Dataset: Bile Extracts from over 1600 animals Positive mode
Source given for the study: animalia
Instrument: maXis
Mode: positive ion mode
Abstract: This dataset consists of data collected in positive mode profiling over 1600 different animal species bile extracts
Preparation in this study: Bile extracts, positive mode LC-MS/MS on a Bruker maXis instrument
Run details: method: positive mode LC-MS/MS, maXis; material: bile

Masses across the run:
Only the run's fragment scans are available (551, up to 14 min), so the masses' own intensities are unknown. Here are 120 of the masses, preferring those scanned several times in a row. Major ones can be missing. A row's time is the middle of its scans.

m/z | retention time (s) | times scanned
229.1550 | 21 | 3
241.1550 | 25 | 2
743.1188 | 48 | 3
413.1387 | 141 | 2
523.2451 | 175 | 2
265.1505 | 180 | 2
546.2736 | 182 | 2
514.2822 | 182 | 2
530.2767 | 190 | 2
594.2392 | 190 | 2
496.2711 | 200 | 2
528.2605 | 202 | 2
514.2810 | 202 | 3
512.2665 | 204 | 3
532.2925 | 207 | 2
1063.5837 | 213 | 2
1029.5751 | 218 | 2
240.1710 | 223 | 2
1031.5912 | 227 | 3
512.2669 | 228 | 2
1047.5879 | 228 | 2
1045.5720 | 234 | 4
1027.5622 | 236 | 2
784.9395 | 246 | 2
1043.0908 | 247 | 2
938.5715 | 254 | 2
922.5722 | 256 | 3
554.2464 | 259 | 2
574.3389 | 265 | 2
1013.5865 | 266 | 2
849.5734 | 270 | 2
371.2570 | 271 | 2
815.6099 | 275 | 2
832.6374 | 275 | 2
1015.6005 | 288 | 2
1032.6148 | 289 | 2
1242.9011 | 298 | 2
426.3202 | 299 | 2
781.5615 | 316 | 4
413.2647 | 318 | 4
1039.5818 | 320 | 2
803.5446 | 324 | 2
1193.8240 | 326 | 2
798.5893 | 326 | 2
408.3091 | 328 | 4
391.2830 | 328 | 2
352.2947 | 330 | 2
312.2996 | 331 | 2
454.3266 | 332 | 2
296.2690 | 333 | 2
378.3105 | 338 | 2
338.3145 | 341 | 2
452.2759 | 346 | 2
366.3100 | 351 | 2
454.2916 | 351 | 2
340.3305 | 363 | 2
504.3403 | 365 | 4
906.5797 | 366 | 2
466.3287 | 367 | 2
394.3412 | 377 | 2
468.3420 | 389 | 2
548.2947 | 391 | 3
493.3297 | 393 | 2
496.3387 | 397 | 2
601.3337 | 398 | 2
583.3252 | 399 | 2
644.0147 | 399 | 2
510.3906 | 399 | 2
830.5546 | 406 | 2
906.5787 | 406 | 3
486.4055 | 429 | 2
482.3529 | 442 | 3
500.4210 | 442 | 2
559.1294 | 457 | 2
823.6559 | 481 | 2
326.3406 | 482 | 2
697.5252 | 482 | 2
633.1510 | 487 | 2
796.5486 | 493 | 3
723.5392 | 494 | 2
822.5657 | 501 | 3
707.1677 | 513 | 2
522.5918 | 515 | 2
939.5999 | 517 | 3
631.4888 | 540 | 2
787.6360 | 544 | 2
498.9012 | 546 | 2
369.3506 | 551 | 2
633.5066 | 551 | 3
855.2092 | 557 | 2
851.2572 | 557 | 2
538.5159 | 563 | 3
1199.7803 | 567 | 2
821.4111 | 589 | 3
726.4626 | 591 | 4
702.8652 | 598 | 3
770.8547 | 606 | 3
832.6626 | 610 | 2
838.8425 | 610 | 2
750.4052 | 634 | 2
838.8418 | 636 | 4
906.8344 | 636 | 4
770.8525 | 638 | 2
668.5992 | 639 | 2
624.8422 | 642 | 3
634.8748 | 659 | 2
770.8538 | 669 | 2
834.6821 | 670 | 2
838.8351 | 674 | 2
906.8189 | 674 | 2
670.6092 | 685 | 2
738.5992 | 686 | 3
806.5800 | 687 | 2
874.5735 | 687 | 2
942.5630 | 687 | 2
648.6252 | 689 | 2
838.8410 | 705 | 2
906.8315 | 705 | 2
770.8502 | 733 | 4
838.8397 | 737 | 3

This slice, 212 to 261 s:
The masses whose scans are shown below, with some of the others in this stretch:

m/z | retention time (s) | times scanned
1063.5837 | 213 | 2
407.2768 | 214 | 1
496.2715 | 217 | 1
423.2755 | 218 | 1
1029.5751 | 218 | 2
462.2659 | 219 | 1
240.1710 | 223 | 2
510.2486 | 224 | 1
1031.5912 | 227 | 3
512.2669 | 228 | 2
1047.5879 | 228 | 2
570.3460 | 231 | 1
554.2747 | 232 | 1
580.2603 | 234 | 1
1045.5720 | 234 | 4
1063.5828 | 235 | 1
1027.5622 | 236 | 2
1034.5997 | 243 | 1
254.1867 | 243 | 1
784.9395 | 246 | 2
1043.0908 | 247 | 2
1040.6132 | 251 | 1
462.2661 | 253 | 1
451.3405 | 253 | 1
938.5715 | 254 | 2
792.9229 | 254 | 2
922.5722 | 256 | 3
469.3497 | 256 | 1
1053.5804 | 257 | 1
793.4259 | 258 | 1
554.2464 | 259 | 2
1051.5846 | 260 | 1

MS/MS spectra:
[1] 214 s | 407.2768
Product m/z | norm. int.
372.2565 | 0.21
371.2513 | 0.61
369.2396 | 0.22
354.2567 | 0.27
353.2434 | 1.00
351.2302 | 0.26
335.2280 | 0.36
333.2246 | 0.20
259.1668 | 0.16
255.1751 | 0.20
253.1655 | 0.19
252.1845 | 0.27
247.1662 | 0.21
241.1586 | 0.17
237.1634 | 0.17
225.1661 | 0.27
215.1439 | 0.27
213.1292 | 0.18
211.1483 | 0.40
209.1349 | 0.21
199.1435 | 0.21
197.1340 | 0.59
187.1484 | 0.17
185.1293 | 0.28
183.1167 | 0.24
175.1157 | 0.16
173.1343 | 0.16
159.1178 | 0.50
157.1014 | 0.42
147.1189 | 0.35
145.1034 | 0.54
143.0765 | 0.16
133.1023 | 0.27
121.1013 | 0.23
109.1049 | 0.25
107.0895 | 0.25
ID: Ion formula C24H39O5+; adduct and structure open.

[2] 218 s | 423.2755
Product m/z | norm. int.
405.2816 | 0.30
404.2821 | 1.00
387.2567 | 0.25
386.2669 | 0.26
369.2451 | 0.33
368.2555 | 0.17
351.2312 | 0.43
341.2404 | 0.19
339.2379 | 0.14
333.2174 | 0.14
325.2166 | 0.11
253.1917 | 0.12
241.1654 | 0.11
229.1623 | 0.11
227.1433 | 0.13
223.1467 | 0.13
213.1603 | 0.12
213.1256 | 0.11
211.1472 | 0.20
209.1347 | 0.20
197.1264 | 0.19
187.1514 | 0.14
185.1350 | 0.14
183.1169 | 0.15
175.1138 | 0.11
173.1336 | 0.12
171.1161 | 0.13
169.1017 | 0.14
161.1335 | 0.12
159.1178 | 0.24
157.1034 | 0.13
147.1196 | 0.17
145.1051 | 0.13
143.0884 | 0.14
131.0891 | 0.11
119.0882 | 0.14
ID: Tentative composition C24H39O6+.

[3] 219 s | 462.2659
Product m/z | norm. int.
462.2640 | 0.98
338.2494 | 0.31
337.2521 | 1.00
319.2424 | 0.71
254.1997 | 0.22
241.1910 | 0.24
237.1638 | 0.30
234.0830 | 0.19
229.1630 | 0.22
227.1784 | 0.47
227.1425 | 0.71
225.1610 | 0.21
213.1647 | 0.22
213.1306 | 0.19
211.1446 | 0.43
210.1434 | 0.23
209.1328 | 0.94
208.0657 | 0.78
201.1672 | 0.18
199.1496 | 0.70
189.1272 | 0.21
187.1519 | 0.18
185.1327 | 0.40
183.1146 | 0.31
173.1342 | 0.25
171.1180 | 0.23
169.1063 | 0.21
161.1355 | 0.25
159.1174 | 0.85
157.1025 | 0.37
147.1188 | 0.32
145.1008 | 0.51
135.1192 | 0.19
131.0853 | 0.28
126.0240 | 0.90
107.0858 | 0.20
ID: Tentative composition C26H40NO4S+.
Fragment ions:
- 462.2640 C26H40NO4S+ (precursor)
- 337.2521 C24H33O+ (C2H7NO3S lost)
- 319.2424 C24H31+
- 237.1638 C18H21+
- 229.1630 C13H25OS+
- 227.1784 C17H23+
- 227.1425 C16H19O+
- 213.1647 C16H21+
- 213.1306 C12H21OS+
- 209.1328 C16H17+
- 201.1672 C12H25S+
- 199.1496 C15H19+
- 189.1272 C13H17O+
- 187.1519 C11H23S+
- 185.1327 C14H17+
- 171.1180 C13H15+
- 161.1355 C9H21S+
- 159.1174 C12H15+
- 157.1025 C12H13+
- 145.1008 C11H13+
- 131.0853 C10H11+
- 107.0858 C8H11+

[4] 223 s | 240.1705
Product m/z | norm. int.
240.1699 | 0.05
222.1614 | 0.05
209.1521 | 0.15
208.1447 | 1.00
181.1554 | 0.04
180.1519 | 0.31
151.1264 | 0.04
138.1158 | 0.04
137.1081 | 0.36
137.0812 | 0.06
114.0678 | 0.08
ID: Ion C12H22N3O2+, likely [M+H]+ of C12H21N3O2; structure open.
Fragment ions:
- 240.1699 C12H22N3O2+ (precursor)
- 222.1614 C12H20N3O+ (H2O lost)
- 209.1521 C11H19N3O+•
- 208.1447 C11H18N3O+ (CH4O lost)
- 137.1081 C8H13N2+ (C4H9NO2 lost)

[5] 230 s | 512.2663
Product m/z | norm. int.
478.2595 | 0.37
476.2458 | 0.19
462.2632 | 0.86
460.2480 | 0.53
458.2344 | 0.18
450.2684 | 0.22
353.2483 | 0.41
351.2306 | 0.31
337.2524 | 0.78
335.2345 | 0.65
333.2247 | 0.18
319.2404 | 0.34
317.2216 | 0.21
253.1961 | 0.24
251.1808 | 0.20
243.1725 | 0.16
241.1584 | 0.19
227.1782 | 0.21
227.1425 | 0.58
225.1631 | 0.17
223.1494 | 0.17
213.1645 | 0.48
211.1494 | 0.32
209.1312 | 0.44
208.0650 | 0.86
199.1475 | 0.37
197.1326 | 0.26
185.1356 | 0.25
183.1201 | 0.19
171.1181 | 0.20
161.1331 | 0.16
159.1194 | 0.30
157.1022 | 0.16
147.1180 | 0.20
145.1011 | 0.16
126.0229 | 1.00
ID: Ion C26H42NO7S+, likely [M+H]+ of C26H41NO7S; structure open. Class: Steroids and steroid derivatives. This scan alone may not settle the call.
Possible structures for C26H41NO7S [M+H]+ (probability):
- CC(CCC(=O)NCCS(=O)(=O)O)C1CCC2C3C(=O)CC4CC(O)CCC4(C)C3CC(=O)C12C (in silico), p=0.10
- not listed, p=0.90
Fragment ions:
- 476.2458 C26H38NO5S+ (2 H2O lost)
- 460.2480 C23H40O7S+•
- 458.2344 C26H36NO4S+ (3 H2O lost)
- 450.2684 C25H40NO4S+ (CH2O3 lost)
- 351.2306 C24H31O2+
- 337.2524 C24H33O+
- 335.2345 C24H31O+
- 319.2404 C24H31+
- 253.1961 C19H25+
- 251.1808 C19H23+
- 243.1725 C17H23O+
- 241.1584 C17H21O+
- 227.1782 C17H23+
- 227.1425 C16H19O+
- 225.1631 C17H21+
- 223.1494 C17H19+
- 213.1645 C16H21+
- 211.1494 C16H19+
- 209.1312 C16H17+
- 208.0650 C7H14NO4S+
- 199.1475 C15H19+
- 197.1326 C15H17+
- 185.1356 C11H21S+
- 183.1201 C11H19S+
- 171.1181 C13H15+
- 161.1331 C12H17+
- 159.1194 C9H19S+
- 157.1022 C12H13+
- 147.1180 C11H15+
- 145.1011 C11H13+
- 126.0229 C2H8NO3S+

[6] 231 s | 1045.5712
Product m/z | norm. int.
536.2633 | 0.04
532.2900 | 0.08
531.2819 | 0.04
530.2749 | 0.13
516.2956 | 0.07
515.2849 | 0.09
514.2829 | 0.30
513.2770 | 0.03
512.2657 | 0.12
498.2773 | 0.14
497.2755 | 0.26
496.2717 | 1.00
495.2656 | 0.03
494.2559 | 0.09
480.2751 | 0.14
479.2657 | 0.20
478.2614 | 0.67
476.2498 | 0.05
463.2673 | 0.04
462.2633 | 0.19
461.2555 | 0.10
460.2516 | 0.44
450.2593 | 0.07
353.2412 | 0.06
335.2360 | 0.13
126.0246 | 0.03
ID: Tentative composition C52H89N2O15S2+. This ion alone may not settle the call.
Fragment ions:
- 462.2633 C29H36NO4+

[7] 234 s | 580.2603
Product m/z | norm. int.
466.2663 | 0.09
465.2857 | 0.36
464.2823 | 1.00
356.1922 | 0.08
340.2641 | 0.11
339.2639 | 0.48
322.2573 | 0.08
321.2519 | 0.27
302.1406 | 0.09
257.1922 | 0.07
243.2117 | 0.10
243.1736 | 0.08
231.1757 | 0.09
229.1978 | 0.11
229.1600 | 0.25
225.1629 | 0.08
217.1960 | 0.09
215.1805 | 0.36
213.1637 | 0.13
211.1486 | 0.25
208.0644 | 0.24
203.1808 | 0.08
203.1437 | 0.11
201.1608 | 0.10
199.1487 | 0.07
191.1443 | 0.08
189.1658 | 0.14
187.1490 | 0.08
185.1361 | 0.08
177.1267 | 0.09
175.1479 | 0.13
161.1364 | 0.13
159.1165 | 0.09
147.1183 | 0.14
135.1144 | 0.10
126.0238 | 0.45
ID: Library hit: CC(CCC(=O)NCCS(=O)(=O)O)C1CCC2C3CCC4CC(OS(=O)(=O)O)CCC4(C)C3CC(O)C12C; C26H45NO9S2; [M+H]+.
Fragment ions:
- 464.2823 C22H42NO9+ (C4H4S2 lost)
- 340.2641 C23H34NO+
- 257.1922 C15H29OS+
- 243.2117 C18H27+
- 243.1736 C17H23O+
- 231.1757 C16H23O+
- 229.1978 C14H29S+
- 229.1600 C16H21O+
- 225.1629 C17H21+
- 215.1805 C16H23+
- 213.1637 C16H21+
- 211.1486 C16H19+
- 208.0644 C7H14NO4S+ (*C(C)CCC(=O)NCCS(=O)(=O)O)
- 203.1808 C15H23+
- 203.1437 C14H19O+
- 189.1658 C11H25S+
- 187.1490 C14H19+
- 177.1267 C12H17O+
- 175.1479 C13H19+
- 161.1364 C9H21S+
- 159.1165 C12H15+

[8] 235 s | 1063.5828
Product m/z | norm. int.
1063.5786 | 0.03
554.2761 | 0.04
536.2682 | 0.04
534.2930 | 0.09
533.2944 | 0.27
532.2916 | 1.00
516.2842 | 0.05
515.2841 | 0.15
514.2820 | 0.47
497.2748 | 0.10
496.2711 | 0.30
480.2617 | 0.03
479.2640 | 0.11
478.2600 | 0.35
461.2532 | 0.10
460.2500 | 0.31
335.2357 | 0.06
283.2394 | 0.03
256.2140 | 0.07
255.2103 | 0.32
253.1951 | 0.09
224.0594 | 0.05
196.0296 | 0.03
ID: Ion formula C52H91N2O16S2+; adduct and structure open. Class: Steroids and steroid derivatives.
Fragment ions:
- 1063.5786 C52H91N2O16S2+ (precursor)
- 255.2103 C19H27+
- 253.1951 C19H25+
- 224.0594 C7H14NO5S+

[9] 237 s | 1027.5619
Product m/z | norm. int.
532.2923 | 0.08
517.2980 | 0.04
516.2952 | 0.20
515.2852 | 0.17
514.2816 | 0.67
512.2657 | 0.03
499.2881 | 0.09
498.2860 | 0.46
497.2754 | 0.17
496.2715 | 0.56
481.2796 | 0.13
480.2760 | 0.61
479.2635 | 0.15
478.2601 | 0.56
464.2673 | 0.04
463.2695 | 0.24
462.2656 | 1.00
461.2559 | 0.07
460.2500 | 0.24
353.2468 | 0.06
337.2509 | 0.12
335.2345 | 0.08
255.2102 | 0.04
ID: Tentative composition C52H87N2O14S2+. This scan alone may not settle the call.
Fragment ions:
- 255.2102 C19H27+

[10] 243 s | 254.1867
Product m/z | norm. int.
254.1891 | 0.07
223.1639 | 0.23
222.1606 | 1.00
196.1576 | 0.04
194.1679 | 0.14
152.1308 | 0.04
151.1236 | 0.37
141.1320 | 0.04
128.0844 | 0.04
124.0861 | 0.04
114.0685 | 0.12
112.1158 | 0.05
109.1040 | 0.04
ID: Ion C13H24N3O2+, likely [M+H]+ of C13H23N3O2; structure open.
Fragment ions:
- 254.1891 C13H24N3O2+ (precursor)
- 222.1606 C12H20N3O+ (CH4O lost)
- 151.1236 C9H15N2+ (C4H9NO2 lost)
- 124.0861 C6H10N3+ (C7H14O2 lost)

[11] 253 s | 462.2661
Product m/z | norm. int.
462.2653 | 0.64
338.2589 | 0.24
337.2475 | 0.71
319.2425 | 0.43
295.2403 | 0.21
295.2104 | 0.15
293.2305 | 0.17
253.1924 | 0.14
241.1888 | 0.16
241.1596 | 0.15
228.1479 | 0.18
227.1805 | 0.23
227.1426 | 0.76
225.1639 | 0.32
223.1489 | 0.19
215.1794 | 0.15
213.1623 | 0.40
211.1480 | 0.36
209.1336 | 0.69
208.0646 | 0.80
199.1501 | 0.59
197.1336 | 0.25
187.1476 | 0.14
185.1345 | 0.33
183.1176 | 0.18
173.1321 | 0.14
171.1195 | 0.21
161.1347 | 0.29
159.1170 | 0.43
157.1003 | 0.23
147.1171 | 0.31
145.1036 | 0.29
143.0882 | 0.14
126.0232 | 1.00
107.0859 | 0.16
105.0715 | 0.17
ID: Level 3: related to the [M+H-2H2O]+ ion of Taurodeoxycholic acid, CC(CCC(=O)NCCS(=O)(=O)O)C1CCC2C3CCC4CC(O)CCC4(C)C3CC(O)C12C, with -H2 (-2.0157 Da). Ion formula C26H40NO4S+. Treat the relationship as a lead only.
Fragment ions:
- 462.2653 C26H40NO4S+ (precursor)
- 338.2589 C24H34O+•
- 319.2425 C24H31+
- 241.1596 C17H21O+
- 227.1805 C17H23+
- 227.1426 C16H19O+
- 225.1639 C17H21+
- 223.1489 C17H19+
- 215.1794 C16H23+
- 213.1623 C16H21+
- 211.1480 C16H19+
- 209.1336 C16H17+
- 208.0646 C7H14NO4S+
- 199.1501 C12H23S+
- 197.1336 C15H17+
- 187.1476 C14H19+
- 185.1345 C11H21S+
- 183.1176 C14H15+
- 173.1321 C13H17+
- 171.1195 C10H19S+
- 161.1347 C9H21S+
- 159.1170 C12H15+
- 157.1003 C12H13+
- 147.1171 C11H15+
- 145.1036 C8H17S+
- 143.0882 C8H15S+
- 126.0232 C2H8NO3S+
- 107.0859 C8H11+

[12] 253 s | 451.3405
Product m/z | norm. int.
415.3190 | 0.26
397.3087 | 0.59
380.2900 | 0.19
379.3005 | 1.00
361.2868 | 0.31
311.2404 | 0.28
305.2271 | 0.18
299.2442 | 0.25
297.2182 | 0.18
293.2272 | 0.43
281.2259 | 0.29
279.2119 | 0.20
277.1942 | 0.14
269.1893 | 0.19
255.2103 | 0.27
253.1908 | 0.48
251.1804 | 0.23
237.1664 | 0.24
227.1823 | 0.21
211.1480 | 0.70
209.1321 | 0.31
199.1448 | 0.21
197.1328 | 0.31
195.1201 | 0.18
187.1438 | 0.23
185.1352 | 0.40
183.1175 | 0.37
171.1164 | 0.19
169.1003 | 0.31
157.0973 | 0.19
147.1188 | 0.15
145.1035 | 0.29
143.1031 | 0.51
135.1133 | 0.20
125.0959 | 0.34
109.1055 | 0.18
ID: Ion formula C27H47O5+; adduct and structure open. Much of the strong signal is not assigned to this ion.

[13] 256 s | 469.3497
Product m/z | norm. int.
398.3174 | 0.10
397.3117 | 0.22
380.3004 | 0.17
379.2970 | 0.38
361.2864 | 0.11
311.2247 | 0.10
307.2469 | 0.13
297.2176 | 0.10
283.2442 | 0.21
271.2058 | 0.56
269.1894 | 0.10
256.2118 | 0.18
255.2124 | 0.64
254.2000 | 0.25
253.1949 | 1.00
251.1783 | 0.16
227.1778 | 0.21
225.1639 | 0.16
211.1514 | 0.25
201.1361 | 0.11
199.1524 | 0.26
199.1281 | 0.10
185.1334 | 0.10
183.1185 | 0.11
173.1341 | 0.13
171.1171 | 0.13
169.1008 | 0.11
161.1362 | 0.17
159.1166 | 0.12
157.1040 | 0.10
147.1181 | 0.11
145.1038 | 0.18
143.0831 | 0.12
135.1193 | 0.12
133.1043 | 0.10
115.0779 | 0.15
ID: Tentative composition C27H49O6+. This ion alone may not settle the call.
Fragment ions:
- 397.3117 C27H41O2+
- 379.2970 C27H39O+
- 307.2469 C16H35O5+ (C11H14O lost)
- 255.2124 C19H27+
- 253.1949 C19H25+
- 251.1783 C19H23+
- 227.1778 C17H23+
- 225.1639 C17H21+
- 185.1334 C14H17+
- 171.1171 C13H15+
- 169.1008 C13H13+
- 159.1166 C12H15+
- 147.1181 C11H15+

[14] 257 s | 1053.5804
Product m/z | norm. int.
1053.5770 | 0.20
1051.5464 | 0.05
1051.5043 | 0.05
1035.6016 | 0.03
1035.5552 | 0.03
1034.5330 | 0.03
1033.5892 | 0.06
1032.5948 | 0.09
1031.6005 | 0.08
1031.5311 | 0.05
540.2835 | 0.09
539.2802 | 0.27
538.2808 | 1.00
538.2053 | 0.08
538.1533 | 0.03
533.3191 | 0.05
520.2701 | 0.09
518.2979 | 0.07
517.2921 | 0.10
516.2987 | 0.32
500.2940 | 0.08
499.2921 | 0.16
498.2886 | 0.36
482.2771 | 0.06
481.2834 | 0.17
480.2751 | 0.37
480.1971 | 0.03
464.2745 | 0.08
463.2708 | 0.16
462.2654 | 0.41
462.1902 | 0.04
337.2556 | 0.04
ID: Ion formula C52H90N2NaO14S2+; adduct and structure open. Class: Steroids and steroid derivatives.

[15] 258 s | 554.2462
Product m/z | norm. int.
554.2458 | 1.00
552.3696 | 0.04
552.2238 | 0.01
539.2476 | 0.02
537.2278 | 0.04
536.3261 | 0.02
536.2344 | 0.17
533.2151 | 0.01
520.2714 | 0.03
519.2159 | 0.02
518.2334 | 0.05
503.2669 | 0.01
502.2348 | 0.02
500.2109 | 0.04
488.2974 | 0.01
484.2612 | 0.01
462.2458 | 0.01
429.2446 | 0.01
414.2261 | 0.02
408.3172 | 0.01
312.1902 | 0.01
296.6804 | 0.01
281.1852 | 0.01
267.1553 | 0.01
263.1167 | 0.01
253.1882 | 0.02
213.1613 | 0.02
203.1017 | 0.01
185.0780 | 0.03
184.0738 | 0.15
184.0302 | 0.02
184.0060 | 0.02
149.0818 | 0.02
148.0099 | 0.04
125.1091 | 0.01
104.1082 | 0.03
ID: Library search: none. No formula scored well. Precursor loses H2O to 536.2344. Low-mass fragments fit 104.1082 C5H14NO+. Often a marker: 104.1082 (choline); isomers are possible.

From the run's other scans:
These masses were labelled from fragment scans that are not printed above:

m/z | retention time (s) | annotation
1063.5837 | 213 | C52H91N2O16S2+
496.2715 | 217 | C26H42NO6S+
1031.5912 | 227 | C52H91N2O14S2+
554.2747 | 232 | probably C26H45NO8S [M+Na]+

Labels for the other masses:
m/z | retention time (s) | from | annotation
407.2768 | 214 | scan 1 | probably C24H39O5+
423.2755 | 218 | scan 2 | tentatively C24H39O6+
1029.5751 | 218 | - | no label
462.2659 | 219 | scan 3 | tentatively C26H40NO4S+
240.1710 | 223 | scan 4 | probably C12H21N3O2 [M+H]+
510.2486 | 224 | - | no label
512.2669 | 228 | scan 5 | probably C26H41NO7S [M+H]+
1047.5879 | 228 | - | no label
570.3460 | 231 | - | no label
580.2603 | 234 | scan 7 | putatively CC(CCC(=O)NCCS(=O)(=O)O)C1CCC2C3CCC4CC(OS(=O)(=O)O)CCC4(C)C3CC(O)C12C, C26H45NO9S2 [M+H]+
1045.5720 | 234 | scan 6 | tentatively C52H89N2O15S2+
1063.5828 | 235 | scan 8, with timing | probably [2M+H]+ of the molecule that gives 554.2747 (C26H45NO8S)
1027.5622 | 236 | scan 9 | tentatively C52H87N2O14S2+
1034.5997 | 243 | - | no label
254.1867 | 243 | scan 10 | probably C13H23N3O2 [M+H]+
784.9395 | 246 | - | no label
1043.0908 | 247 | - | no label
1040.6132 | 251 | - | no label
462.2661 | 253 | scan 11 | C26H40NO4S+
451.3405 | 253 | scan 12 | probably C27H47O5+ (the spectrum may be mixed)
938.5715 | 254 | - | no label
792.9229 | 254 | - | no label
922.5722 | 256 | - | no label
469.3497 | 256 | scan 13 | tentatively C27H49O6+
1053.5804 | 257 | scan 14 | C52H90N2NaO14S2+
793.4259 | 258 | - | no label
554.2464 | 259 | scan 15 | no label
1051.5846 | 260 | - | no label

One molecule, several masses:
- At 232 s, 2 masses probably come from one molecule, C26H45NO8S: 554.2747 [M+Na]+ and 1063.5828 [2M+H]+.